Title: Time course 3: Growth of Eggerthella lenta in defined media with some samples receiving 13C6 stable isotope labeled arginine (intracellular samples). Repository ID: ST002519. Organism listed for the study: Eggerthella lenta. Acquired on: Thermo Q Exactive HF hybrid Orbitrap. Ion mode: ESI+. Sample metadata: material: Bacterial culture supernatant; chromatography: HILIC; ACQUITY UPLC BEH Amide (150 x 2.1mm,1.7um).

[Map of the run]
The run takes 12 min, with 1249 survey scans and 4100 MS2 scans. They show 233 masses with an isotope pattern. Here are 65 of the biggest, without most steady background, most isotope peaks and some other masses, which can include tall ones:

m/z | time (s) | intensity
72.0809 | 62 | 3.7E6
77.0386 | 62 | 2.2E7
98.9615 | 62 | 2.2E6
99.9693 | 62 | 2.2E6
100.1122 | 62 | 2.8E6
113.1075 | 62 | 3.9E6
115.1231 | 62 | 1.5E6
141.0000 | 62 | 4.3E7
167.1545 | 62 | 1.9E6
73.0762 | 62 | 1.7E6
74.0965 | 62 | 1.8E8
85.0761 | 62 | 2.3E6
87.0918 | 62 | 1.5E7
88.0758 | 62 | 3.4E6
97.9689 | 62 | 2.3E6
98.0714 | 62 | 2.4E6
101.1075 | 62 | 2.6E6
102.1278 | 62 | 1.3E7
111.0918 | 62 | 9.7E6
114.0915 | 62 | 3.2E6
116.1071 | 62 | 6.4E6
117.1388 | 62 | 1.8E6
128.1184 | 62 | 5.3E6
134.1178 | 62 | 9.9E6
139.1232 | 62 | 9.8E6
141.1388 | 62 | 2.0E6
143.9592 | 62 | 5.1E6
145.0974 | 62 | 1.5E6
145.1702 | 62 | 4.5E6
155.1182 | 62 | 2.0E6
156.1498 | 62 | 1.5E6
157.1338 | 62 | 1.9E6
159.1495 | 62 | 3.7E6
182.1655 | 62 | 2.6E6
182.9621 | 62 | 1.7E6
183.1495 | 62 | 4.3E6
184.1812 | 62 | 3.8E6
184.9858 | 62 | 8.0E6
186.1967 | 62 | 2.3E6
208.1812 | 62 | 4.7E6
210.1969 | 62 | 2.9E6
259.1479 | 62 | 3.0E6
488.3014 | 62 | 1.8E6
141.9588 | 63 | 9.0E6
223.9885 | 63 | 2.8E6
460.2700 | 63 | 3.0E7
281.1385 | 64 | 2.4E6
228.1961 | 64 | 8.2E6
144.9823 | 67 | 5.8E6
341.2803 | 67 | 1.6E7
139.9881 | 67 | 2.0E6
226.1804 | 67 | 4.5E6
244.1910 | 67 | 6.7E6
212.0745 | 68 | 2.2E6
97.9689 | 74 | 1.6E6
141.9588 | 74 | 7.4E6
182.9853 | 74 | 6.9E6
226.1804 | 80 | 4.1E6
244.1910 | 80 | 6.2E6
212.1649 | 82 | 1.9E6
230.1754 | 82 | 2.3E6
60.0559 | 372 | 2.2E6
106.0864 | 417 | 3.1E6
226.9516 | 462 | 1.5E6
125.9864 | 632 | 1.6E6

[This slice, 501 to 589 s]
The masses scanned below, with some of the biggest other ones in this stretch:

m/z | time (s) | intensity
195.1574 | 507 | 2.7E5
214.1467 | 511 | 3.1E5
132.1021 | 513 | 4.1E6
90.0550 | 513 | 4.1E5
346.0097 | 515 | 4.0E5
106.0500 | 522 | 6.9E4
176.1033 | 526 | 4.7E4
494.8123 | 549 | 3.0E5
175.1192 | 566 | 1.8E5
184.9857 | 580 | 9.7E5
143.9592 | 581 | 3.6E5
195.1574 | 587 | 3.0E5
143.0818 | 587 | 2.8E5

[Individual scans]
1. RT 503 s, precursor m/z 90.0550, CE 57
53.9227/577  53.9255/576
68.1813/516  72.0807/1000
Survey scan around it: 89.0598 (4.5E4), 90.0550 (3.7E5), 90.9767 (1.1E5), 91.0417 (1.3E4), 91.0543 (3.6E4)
Composition C3H8NO2+; not identified further. Much of the strong signal is not assigned to this ion.

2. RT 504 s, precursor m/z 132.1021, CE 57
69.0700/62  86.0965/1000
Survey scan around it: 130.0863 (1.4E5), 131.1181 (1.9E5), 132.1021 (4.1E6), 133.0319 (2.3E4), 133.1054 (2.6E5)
Likely formula C6H13NO2 ([M+H]+, ion C6H14NO2+). Confidence 0.78. Class: Carboxylic acids and derivatives.
Possible structures for C6H13NO2 [M+H]+ (probability): Leucine, CC(C)CC(N)C(=O)O (0.36) | Isoleucine, CCC(C)C(N)C(=O)O (0.08) | Norleucine, CCCCC(N)C(=O)O (0.03) | none of these (0.53)
Annotated peaks: 69.0700 = C5H9+ loss of CH5NO2 | 86.0965 = C5H12N+ loss of CH2O2

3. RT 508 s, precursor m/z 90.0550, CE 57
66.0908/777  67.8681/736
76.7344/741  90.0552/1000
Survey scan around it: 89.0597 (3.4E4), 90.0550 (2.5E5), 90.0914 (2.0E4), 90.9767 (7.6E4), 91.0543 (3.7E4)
Best ion formula, uncertain: C3H8NO2+. This scan alone may not settle the call. Much of the strong signal is not assigned to this ion.

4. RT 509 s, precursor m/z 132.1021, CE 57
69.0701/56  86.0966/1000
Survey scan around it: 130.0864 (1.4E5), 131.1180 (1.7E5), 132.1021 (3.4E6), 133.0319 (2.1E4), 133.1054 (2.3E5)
[M+H]+ of C6H13NO2; a weak lead is Isoleucine, CCC(C)C(N)C(=O)O or something close to it. Confidence 0.53. Class: Carboxylic acids and derivatives.
Annotated peaks: 69.0701 = C5H9+ loss of CH5NO2 | 86.0966 = C5H12N+ loss of CH2O2

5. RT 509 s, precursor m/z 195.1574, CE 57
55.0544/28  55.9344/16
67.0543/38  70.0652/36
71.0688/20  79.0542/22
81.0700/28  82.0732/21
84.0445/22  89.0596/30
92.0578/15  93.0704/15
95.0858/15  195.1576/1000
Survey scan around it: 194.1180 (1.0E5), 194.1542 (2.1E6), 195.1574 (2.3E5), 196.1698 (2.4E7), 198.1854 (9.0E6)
Likely formula C12H19NO ([M+H]+, ion C12H20NO+). What was isolated is the M+1 isotope of that ion. Confidence 0.80.

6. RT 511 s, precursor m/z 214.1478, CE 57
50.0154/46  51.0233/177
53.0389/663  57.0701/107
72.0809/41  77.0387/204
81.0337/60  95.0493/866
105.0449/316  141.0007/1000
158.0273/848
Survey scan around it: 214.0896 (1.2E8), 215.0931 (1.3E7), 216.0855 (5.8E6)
Unassigned. The spectrum may be mixed.

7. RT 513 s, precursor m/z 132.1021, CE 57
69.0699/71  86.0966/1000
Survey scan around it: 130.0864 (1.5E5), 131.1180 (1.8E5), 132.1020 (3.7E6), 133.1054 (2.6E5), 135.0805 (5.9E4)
[M+H]+ of C6H13NO2; a weak lead is Isoleucine, CCC(C)C(N)C(=O)O or something close to it. Confidence 0.53. Class: Carboxylic acids and derivatives.
Annotated peaks: 69.0699 = C5H9+ loss of CH5NO2 | 86.0966 = C5H12N+ loss of CH2O2

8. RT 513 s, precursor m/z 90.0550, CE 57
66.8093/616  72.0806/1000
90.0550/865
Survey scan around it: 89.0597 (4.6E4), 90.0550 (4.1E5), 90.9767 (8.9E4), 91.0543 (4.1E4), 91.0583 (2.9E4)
Composition C3H8NO2+; not identified further. This scan alone may not settle the call.

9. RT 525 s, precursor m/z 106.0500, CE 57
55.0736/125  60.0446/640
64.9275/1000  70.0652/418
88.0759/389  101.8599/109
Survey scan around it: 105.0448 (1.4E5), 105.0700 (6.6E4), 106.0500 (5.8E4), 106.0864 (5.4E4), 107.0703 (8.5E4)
Composition C3H8NO3+; not identified further. This scan alone may not settle the call. Much of the strong signal is not assigned to this ion.

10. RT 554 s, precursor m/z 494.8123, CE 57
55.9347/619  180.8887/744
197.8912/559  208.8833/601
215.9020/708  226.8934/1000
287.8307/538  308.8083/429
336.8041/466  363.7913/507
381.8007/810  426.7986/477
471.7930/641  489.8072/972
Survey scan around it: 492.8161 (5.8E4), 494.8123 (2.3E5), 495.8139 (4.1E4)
Reads as inorganic or metal-containing ion. Confidence 0.80.

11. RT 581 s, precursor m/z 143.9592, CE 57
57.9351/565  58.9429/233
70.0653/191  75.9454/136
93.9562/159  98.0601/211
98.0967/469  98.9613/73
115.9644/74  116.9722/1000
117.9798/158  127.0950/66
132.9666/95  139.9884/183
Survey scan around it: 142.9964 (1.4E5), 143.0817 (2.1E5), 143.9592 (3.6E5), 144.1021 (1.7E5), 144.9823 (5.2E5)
Reads as inorganic or metal-containing ion. Confidence 0.80.

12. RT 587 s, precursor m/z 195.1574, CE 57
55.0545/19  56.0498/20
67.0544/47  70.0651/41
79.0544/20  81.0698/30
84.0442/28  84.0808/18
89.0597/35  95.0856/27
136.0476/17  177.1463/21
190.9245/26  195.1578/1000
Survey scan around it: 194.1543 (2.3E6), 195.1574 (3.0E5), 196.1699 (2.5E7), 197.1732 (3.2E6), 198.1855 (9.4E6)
Likely formula C12H19NO ([M+H]+, ion C12H20NO+). What was isolated is the M+1 isotope of that ion. Confidence 0.80.

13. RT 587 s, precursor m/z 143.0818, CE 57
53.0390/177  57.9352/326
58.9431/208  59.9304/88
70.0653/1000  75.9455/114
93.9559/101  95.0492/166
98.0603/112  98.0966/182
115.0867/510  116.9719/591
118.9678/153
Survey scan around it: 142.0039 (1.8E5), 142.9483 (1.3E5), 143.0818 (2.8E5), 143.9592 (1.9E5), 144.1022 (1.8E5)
Composition C6H11N2O2+; not identified further. The spectrum may be mixed.

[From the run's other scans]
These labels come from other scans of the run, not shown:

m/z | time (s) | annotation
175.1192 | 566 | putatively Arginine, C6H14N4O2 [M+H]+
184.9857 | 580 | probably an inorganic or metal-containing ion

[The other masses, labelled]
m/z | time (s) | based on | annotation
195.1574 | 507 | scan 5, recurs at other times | perhaps an isotope peak of C12H20NO+ (perhaps background, or a peak's tail)
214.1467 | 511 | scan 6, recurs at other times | not assigned (perhaps background, or a peak's tail)
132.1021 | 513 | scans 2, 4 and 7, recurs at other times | tentatively Isoleucine or an isomer, C6H13NO2 [M+H]+ (perhaps background, or a peak's tail)
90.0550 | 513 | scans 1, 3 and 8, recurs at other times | probably C3H8NO2+ (the spectrum may be mixed) (perhaps background, or a peak's tail)
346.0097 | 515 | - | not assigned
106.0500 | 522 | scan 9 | probably C3H8NO3+ (the spectrum may be mixed)
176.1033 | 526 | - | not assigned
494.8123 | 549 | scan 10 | probably an inorganic or metal-containing ion
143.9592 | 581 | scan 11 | probably an inorganic or metal-containing ion
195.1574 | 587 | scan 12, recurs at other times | perhaps an isotope peak of C12H20NO+ (perhaps background, or a peak's tail)
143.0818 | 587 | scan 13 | probably C6H11N2O2+ (the spectrum may be mixed)